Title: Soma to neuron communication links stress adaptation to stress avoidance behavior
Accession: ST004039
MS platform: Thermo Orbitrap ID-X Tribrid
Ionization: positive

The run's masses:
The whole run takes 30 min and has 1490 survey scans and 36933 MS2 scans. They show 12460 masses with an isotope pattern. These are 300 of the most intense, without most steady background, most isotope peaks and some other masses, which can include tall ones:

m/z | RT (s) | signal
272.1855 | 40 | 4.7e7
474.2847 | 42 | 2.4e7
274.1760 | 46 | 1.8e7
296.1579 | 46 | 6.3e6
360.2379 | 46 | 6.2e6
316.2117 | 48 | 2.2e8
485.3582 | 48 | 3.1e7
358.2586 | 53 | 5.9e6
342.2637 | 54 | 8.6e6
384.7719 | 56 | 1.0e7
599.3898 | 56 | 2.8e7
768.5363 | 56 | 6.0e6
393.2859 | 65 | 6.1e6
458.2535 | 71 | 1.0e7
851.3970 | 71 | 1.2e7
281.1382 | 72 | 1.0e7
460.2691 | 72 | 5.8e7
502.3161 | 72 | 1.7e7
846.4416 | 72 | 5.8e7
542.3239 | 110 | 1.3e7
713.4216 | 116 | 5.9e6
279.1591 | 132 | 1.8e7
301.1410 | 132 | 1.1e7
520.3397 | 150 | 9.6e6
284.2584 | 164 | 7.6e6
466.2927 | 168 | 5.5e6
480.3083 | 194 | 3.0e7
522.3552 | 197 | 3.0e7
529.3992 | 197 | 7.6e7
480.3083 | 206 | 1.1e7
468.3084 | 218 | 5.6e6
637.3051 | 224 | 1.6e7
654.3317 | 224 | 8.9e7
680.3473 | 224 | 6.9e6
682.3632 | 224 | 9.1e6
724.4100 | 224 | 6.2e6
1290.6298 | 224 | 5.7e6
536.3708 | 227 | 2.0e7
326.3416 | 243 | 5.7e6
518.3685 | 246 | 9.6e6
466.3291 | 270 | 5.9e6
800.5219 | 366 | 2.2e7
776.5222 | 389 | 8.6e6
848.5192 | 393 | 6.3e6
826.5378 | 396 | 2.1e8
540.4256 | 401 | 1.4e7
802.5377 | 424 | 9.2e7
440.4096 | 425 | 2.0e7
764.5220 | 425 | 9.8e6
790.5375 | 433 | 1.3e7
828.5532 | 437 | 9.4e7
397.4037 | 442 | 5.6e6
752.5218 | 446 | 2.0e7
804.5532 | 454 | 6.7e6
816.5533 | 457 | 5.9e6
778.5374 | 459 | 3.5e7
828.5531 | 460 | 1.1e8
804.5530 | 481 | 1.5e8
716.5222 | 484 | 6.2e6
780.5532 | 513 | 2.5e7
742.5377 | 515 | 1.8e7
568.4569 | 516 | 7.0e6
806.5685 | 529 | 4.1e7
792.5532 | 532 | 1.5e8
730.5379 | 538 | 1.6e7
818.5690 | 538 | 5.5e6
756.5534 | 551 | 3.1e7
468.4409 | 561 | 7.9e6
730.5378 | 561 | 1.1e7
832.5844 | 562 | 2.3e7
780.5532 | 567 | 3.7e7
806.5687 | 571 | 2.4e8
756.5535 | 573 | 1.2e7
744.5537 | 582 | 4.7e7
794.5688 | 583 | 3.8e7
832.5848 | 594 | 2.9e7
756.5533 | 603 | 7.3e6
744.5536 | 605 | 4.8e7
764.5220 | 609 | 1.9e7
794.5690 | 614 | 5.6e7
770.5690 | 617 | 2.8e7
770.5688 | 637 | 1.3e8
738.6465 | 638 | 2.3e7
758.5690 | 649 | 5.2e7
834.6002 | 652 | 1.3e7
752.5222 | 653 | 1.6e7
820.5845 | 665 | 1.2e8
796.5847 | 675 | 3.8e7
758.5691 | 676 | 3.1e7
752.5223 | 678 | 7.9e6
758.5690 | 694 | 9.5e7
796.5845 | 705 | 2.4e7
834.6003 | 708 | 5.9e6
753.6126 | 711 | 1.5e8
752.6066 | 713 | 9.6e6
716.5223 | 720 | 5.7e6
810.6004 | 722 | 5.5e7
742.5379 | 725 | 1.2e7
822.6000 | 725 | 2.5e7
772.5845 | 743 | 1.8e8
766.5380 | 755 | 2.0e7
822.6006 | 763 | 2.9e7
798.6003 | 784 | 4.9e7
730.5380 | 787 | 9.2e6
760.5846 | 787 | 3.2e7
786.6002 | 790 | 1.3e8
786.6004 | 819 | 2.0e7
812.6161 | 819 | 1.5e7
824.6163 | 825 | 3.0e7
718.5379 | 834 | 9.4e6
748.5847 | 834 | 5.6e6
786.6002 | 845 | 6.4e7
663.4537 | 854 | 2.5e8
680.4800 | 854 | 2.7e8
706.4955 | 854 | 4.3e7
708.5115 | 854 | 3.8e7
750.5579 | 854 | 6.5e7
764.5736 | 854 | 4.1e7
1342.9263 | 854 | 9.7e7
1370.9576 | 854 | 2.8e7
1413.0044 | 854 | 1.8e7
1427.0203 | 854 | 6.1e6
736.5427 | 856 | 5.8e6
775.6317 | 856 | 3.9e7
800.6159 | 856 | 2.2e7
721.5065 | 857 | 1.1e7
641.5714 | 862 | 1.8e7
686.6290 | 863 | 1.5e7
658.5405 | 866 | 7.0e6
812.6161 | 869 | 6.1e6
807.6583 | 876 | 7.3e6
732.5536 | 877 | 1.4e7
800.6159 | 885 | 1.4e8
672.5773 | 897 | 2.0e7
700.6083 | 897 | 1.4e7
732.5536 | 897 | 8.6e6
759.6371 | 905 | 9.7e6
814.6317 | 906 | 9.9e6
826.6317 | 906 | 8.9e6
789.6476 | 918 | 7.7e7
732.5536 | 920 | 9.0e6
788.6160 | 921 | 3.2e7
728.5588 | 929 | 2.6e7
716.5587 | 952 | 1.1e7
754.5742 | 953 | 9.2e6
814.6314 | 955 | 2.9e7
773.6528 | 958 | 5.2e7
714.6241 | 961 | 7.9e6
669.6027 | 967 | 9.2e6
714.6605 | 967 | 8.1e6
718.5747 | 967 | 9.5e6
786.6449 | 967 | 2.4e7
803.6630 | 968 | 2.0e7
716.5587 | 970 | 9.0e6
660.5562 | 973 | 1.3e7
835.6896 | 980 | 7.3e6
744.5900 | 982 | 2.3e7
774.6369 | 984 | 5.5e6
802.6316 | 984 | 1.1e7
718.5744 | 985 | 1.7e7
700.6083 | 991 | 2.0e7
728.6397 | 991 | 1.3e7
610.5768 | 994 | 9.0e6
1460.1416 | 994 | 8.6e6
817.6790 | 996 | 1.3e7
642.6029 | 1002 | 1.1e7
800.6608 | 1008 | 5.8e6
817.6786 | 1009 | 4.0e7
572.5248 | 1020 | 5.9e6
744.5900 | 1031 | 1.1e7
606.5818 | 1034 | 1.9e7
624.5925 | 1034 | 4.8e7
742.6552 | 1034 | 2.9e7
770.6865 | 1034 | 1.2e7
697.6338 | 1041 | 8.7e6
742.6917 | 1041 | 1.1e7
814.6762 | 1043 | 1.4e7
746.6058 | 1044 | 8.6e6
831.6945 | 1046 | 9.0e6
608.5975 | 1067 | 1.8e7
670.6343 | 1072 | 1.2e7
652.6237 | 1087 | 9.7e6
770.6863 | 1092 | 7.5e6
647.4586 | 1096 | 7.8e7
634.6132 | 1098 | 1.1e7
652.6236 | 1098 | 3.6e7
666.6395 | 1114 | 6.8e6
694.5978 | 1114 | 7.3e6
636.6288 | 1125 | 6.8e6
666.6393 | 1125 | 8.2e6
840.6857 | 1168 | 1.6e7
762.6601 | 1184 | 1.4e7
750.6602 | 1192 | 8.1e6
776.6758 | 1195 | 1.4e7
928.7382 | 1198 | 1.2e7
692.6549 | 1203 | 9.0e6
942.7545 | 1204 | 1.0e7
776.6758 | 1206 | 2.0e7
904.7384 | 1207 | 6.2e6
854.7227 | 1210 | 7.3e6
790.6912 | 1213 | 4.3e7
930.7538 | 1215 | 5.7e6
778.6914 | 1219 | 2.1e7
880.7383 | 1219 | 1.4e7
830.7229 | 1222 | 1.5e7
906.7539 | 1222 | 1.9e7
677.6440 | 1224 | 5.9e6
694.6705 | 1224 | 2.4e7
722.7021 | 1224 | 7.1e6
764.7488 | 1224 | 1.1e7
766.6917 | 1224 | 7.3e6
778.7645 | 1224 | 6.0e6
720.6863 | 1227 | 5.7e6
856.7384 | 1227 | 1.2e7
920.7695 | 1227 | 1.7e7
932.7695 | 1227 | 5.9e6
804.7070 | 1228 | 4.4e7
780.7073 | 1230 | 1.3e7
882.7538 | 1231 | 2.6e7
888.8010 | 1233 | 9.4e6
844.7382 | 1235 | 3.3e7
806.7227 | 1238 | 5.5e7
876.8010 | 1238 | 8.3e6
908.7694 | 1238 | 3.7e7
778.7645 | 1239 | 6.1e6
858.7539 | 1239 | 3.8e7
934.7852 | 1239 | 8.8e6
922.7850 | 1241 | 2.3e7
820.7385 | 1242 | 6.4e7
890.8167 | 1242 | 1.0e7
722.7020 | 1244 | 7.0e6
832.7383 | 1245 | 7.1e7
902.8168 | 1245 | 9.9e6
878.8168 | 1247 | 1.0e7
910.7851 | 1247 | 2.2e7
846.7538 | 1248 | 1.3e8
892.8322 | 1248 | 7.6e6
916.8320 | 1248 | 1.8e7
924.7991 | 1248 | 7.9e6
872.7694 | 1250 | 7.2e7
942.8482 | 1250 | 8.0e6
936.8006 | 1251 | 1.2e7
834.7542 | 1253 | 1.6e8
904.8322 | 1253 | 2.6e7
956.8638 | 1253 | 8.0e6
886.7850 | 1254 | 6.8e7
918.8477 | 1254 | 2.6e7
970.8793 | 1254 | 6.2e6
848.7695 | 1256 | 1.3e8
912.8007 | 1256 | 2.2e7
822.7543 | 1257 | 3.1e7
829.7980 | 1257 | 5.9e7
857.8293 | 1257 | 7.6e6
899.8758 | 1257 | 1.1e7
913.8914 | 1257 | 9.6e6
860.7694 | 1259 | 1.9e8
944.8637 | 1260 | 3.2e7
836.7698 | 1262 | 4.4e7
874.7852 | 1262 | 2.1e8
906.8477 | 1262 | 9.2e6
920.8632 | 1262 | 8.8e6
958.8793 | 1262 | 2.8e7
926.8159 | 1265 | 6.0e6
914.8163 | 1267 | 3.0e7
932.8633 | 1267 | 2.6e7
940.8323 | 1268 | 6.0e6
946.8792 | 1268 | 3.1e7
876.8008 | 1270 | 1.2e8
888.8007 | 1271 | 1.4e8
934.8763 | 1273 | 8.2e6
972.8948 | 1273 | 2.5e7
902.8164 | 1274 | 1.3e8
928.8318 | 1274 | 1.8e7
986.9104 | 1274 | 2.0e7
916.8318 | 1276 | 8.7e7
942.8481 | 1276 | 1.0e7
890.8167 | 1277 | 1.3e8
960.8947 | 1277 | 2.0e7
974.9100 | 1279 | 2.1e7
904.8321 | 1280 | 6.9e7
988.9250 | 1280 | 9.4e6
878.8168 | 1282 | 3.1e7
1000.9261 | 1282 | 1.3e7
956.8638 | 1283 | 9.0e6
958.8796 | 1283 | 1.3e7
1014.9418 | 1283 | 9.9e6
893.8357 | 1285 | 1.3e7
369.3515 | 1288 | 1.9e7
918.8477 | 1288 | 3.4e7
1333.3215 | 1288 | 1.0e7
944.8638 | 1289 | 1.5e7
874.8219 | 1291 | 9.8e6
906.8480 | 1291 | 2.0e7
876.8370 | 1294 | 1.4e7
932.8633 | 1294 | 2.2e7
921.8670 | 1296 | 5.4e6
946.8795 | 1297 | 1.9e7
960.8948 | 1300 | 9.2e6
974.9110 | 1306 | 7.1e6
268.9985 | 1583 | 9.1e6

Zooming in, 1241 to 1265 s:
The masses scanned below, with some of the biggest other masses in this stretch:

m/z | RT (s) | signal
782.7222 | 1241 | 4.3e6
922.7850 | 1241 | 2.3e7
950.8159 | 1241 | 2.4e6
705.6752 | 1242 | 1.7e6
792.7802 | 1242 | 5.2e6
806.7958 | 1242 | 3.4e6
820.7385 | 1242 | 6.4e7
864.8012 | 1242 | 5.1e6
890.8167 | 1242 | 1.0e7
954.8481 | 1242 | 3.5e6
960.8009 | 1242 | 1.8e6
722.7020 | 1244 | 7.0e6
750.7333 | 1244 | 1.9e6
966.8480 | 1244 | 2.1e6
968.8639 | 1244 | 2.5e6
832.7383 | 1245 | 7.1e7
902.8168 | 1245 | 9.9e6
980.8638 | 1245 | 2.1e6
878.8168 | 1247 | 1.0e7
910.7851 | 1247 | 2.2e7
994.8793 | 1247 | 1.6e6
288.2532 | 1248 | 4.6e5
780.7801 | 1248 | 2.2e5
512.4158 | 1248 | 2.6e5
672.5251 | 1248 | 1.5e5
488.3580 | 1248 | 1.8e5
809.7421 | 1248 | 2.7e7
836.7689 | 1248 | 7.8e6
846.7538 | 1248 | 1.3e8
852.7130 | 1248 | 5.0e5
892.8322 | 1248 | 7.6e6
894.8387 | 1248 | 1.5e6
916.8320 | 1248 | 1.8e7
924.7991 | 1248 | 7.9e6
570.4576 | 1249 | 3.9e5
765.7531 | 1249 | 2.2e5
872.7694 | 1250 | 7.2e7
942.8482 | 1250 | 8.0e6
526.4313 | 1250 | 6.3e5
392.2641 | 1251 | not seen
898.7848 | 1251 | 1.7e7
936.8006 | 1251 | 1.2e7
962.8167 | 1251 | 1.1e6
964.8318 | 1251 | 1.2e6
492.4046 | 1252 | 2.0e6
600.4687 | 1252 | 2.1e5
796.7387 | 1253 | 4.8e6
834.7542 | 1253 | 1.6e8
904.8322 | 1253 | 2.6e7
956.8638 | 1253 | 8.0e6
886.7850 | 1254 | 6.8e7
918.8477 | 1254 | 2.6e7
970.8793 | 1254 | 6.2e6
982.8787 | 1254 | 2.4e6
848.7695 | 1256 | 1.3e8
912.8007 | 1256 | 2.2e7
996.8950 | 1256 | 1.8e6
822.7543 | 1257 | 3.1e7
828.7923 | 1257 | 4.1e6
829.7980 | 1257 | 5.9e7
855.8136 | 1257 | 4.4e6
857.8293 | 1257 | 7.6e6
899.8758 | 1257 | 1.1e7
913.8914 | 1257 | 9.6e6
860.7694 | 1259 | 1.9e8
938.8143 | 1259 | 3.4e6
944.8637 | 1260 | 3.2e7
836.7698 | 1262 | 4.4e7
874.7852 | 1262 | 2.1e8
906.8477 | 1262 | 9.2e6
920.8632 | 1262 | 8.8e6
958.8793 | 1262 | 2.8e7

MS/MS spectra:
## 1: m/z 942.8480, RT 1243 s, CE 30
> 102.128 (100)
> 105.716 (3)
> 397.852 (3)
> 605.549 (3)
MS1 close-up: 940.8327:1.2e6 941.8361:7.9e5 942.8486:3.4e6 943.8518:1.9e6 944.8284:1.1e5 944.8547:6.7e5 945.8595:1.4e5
Tentative composition C60H112NO6+. This scan alone may not settle the call.

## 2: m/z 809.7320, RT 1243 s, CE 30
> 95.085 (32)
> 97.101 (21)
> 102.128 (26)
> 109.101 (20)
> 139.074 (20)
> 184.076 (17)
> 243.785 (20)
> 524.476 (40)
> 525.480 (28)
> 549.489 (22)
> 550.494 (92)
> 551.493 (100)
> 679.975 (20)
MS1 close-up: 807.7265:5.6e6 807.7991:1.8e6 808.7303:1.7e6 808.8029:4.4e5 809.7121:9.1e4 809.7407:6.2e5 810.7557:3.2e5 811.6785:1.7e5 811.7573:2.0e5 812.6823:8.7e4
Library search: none. No confident formula. Low-mass fragments fit 109.101 C8H13+, 102.128 C6H16N+, 97.101 C7H13+, 95.085 C7H11+.

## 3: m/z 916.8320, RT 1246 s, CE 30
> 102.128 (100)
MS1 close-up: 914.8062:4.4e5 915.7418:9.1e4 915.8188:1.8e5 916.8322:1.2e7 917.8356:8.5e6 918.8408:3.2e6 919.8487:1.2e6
Tentative composition C58H110NO6+. This scan alone may not settle the call.

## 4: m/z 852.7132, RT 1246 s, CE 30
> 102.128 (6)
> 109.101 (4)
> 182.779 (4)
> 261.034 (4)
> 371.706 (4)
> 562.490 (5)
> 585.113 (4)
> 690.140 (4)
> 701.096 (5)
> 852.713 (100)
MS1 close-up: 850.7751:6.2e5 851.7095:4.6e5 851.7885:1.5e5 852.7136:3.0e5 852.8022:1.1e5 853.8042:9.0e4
Tentative composition C53H96NaO6+. The selected precursor is its M+1 isotope peak.

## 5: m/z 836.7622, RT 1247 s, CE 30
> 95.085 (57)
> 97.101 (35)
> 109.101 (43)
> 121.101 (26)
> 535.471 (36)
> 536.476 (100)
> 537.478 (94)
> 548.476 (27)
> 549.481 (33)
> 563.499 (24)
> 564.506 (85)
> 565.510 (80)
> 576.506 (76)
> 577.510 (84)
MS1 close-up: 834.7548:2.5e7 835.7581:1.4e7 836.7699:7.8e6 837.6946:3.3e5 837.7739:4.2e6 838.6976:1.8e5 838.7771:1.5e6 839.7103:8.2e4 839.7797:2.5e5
Tentative composition C52H100NO6+. The selected precursor is its M+2 isotope peak.

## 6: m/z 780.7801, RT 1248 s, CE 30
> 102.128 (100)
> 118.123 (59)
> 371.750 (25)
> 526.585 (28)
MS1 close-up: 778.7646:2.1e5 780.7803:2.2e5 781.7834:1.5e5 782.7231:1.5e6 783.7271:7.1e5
Tentative composition C50H102NO4+.

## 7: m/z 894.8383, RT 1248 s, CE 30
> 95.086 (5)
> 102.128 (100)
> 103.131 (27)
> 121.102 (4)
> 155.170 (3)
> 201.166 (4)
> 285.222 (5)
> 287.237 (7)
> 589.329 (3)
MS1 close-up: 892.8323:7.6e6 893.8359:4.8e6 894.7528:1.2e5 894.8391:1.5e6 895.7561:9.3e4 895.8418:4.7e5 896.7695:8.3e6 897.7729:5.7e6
Tentative composition C56H110NO6+. The selected precursor is its M+2 isotope peak.

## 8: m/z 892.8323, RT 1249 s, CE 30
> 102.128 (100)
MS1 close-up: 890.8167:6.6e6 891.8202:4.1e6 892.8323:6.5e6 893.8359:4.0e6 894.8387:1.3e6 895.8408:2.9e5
Tentative composition C56H110NO6+. Likely class: Glycerolipids.

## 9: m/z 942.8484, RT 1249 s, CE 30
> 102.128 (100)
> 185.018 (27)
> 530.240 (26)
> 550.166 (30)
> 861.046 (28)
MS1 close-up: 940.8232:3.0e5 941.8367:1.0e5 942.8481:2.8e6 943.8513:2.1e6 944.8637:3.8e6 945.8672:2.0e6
Tentative composition C60H112NO6+.

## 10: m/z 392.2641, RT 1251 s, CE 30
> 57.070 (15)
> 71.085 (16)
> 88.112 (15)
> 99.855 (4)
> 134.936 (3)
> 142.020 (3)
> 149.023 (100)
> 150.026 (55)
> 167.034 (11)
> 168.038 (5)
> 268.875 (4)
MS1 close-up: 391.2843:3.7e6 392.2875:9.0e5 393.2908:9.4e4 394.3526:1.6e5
Tentative composition C19H38NO7+. This ion alone may not settle the call.
Annotated peaks: 167.034: C8H7O4+; 149.023: C8H5O3+; 88.112: C5H14N+; 71.085: C5H11+; 57.070: C4H9+

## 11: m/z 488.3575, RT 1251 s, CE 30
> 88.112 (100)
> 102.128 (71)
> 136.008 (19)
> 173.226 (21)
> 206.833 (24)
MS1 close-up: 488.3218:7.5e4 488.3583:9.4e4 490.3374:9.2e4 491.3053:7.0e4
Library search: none. Tentative formulas, best first: C26H50NO7+ 0.17. Low-mass fragments fit 102.128 C6H16N+, 88.112 C5H14N+.

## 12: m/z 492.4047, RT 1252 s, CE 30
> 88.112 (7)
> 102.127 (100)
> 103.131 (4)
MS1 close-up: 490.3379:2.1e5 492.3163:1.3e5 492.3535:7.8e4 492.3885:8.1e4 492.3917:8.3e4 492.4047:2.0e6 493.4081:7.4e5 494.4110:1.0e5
Tentative composition C30H54NO4+.
Annotated peaks: 102.127: C6H16N+; 88.112: C5H14N+

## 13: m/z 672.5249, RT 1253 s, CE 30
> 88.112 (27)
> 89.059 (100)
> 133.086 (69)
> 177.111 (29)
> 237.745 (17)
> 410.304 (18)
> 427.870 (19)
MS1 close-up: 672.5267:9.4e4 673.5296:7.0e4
Composition C34H74NO11+; not identified further.
Annotated peaks: 177.111: C8H17O4+; 133.086: C6H13O3+; 89.059: C4H9O2+

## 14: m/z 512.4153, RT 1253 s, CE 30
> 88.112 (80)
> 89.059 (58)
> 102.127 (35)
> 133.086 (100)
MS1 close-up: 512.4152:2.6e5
Tentative composition C26H58NO8+.
Annotated peaks: 133.086: C6H13O3+; 89.059: C4H9O2+

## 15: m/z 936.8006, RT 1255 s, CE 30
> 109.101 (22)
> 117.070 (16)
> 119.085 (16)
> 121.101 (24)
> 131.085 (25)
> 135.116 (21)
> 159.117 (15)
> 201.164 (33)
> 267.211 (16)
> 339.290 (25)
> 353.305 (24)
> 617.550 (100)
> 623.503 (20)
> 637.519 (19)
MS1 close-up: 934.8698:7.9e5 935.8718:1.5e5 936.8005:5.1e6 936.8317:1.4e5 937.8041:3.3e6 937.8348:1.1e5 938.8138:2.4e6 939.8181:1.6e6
Likely formula C60H102O6 ([M+NH4]+, ion C60H106NO6+).
Annotated peaks: 637.519: C42H69O4+; 623.503: C41H67O4+; 617.550: C40H73O4+; 353.305: C22H41O3+; 339.290: C21H39O3+; 267.211: C20H27+; 201.164: C15H21+; 159.117: C12H15+; 135.116: C10H15+; 131.085: C10H11+; 121.101: C9H13+; 119.085: C9H11+; 117.070: C9H9+; 109.101: C8H13+

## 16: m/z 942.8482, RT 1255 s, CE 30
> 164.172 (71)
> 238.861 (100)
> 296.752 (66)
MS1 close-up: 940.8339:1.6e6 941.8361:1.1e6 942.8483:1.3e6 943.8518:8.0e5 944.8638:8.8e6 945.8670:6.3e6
Tentative composition C60H112NO6+. Much of the strong signal is not assigned to this ion.

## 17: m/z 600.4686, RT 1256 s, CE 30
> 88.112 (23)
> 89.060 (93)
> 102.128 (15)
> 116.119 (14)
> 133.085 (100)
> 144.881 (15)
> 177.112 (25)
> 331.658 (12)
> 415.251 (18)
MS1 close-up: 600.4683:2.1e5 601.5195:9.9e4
Composition C30H66NO10+; not identified further. Likely class: Organooxygen compounds.
Annotated peaks: 177.112: C8H17O4+; 133.085: C6H13O3+; 89.060: C4H9O2+

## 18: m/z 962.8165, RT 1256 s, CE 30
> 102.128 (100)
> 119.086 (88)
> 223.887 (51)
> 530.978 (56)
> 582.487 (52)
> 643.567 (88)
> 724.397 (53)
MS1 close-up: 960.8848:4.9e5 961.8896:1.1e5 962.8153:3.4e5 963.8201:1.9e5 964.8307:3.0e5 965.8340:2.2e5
Tentative composition C62H108NO6+.
Annotated peaks: 643.567: C45H73NO+•; 582.487: C38H64NO3+; 119.086: C9H11+

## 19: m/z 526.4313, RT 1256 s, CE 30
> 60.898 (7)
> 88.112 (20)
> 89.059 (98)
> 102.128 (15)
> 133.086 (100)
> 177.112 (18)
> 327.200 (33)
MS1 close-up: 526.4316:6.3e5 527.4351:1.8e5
Likely formula C27H56O8 ([M+NH4]+, ion C27H60NO8+). Likely class: Organooxygen compounds.
Annotated peaks: 327.200: C14H31O8+
Candidates for C27H56O8 [M+NH4]+, with the chance of each: CCCCCCCCCCCCCOCCOCCOCCOCCOCCOCCOCCO 19%; CCCCCCCCCCCC(C)OCCOCCOCCOCCOCCOCCOCCO (in silico) 10%; something else 71%

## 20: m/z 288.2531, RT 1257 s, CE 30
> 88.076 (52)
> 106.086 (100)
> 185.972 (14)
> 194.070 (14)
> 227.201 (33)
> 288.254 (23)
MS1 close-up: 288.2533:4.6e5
Lauryl diethanolamide, CCCCCCCCCCCC(=O)N(CCO)CCO or a close isomer (C16H33NO3, [M+H]+).
Annotated peaks: 288.254: C16H34NO3+ (precursor); 227.201: C14H27O2+; 106.086: C4H12NO2+; 88.076: C4H10NO+
Candidates for C16H33NO3 [M+H]+, with the chance of each: Lauryl diethanolamide, CCCCCCCCCCCC(=O)N(CCO)CCO 16%; something else 84%

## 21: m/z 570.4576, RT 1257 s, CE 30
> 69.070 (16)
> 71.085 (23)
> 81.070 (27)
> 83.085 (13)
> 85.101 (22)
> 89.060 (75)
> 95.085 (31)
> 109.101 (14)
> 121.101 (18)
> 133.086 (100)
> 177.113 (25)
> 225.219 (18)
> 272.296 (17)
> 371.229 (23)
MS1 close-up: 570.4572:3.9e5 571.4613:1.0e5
Likely formula C29H60O9 ([M+NH4]+, ion C29H64NO9+). This scan alone may not settle the call.
Annotated peaks: 177.113: C8H17O4+; 133.086: C6H13O3+; 121.101: C9H13+; 109.101: C8H13+; 95.085: C7H11+; 89.060: C4H9O2+; 85.101: C6H13+; 83.085: C6H11+; 81.070: C6H9+; 71.085: C5H11+; 69.070: C5H9+
Candidates for C29H60O9 [M+NH4]+, with the chance of each: CCCCCCCCCCCCCOCCOCCOCCOCCOCCOCCOCCOCCO 29%; CC(C)CCCCCCCCCCOCCOCCOCCOCCOCCOCCOCCOCCO 4%; CCCCCCCCCCCCOCC(C)OCCOCCOCCOCCOCCOCCOCCO 3%; something else 64%

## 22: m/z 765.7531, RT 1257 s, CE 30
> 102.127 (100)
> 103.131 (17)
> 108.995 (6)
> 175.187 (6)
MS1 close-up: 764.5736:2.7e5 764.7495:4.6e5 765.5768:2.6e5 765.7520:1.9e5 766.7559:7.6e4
Tentative composition C49H98NO4+. The selected precursor is its M+1 isotope peak. The spectrum may be mixed.

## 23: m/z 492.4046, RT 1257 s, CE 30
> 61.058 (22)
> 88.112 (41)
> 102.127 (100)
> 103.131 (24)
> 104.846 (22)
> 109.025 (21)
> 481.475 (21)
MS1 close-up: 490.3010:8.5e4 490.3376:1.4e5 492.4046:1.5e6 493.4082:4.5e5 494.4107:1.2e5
Tentative composition C30H54NO4+. This scan alone may not settle the call.
Annotated peaks: 102.127: C6H16N+; 88.112: C5H14N+

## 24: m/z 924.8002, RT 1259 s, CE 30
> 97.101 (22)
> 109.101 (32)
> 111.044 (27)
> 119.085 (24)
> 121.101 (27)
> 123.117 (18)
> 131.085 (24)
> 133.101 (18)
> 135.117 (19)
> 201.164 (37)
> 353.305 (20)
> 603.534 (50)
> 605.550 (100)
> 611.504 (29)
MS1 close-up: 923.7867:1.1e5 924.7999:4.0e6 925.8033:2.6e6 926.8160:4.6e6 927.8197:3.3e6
Likely formula C59H102O6 ([M+NH4]+, ion C59H106NO6+).
Annotated peaks: 611.504: C40H67O4+; 605.550: C39H73O4+; 603.534: C39H71O4+; 353.305: C22H41O3+; 201.164: C15H21+; 135.117: C10H15+; 133.101: C10H13+; 131.085: C10H11+; 123.117: C9H15+; 121.101: C9H13+; 119.085: C9H11+; 111.044: C6H7O2+; 109.101: C8H13+; 97.101: C7H13+

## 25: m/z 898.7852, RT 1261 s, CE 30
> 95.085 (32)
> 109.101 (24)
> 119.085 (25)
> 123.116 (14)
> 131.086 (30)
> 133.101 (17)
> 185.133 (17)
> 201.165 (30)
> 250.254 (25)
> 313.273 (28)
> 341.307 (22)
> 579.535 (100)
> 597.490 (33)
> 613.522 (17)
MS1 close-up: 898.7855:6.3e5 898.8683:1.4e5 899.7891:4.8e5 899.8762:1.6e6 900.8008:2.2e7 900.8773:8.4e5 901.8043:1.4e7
Composition C57H104NO6+; not identified further.
Annotated peaks: 579.535: C37H71O4+; 341.307: C24H39N+•; 313.273: C19H37O3+; 133.101: C10H13+; 131.086: C10H11+; 123.116: C9H15+; 119.085: C9H11+; 109.101: C8H13+; 95.085: C7H11+

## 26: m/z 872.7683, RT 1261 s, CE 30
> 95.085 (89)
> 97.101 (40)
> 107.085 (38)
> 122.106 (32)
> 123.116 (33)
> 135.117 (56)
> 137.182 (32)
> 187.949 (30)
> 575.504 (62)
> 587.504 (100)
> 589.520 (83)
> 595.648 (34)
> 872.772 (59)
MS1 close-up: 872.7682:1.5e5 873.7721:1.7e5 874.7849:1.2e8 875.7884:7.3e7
Lipid: TG 52:4 (C55H98O6, [M+NH4]+).
Annotated peaks: 872.772: C55H102NO6+ (precursor); 587.504: C38H67O4+; 575.504: C37H67O4+; 135.117: C10H15+; 123.116: C9H15+; 107.085: C8H11+; 97.101: C7H13+; 95.085: C7H11+

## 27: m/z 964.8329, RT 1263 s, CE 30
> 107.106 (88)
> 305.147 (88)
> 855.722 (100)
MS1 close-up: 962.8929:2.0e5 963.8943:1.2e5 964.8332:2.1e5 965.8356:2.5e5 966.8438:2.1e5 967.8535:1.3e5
Tentative composition C62H110NO6+. Much of the strong signal is not assigned to this ion.

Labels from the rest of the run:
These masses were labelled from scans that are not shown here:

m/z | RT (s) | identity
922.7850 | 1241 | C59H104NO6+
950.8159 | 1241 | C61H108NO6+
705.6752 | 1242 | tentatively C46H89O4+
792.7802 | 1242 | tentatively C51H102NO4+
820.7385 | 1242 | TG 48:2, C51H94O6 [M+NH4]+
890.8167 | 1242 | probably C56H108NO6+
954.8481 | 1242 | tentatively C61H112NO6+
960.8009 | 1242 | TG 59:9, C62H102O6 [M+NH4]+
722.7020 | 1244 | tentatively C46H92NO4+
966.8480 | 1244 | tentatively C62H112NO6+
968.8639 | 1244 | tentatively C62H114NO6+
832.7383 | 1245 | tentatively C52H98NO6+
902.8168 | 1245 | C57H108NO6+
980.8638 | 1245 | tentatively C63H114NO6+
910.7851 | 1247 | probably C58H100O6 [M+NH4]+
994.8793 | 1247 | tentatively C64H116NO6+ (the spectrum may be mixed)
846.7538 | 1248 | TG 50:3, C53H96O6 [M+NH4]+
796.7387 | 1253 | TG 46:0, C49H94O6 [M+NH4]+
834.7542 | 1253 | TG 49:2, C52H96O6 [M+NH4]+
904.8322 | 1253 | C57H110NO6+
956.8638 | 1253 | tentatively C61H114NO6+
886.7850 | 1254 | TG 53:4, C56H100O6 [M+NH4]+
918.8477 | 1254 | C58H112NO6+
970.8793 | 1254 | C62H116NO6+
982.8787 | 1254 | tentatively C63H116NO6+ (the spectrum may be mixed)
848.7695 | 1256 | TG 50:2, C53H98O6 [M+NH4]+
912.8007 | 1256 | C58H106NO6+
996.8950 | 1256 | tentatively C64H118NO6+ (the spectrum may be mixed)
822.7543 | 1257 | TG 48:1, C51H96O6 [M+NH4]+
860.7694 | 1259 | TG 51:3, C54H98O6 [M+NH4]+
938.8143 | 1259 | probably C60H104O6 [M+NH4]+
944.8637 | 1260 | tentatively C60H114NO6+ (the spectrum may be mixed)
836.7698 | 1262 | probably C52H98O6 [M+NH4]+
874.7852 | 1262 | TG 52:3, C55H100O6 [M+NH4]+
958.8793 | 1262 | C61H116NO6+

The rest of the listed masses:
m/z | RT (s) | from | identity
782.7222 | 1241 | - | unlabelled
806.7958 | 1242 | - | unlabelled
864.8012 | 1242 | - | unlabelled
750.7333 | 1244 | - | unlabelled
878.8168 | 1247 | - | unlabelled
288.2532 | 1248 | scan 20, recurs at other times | Lauryl diethanolamide or an isomer, C16H33NO3 [M+H]+, usually a lab contaminant (perhaps background, or a peak's tail)
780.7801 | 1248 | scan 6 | tentatively C50H102NO4+
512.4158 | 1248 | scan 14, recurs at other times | tentatively C26H58NO8+ (perhaps background, or a peak's tail)
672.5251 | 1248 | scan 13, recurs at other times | C34H74NO11+ (perhaps background, or a peak's tail)
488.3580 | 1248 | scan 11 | unlabelled
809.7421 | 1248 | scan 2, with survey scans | probably an isotope peak of 808.7386
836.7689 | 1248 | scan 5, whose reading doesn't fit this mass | unlabelled
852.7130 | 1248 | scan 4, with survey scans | probably an isotope peak of 851.7095
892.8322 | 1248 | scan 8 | tentatively C56H110NO6+
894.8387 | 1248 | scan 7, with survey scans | probably an isotope peak of 892.8322
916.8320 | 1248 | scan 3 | tentatively C58H110NO6+
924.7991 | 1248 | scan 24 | probably C59H102O6 [M+NH4]+
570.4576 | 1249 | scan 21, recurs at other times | probably C29H60O9 [M+NH4]+ (perhaps background, or a peak's tail)
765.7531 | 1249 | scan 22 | perhaps an isotope peak of C49H98NO4+
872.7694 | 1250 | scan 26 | TG 52:4, C55H98O6 [M+NH4]+
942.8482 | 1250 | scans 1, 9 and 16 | tentatively C60H112NO6+
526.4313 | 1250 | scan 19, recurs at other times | probably C27H56O8 [M+NH4]+ (perhaps background, or a peak's tail)
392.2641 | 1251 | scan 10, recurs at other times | tentatively C19H38NO7+ (not in the survey scan, so doubtful) (perhaps background, or a peak's tail)
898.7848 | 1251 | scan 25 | C57H104NO6+
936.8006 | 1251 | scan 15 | probably C60H102O6 [M+NH4]+
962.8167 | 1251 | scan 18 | tentatively C62H108NO6+
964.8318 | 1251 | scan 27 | tentatively C62H110NO6+ (the spectrum may be mixed)
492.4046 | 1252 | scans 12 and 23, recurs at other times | tentatively C30H54NO4+ (perhaps background, or a peak's tail)
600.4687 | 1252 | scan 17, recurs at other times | C30H66NO10+ (perhaps background, or a peak's tail)
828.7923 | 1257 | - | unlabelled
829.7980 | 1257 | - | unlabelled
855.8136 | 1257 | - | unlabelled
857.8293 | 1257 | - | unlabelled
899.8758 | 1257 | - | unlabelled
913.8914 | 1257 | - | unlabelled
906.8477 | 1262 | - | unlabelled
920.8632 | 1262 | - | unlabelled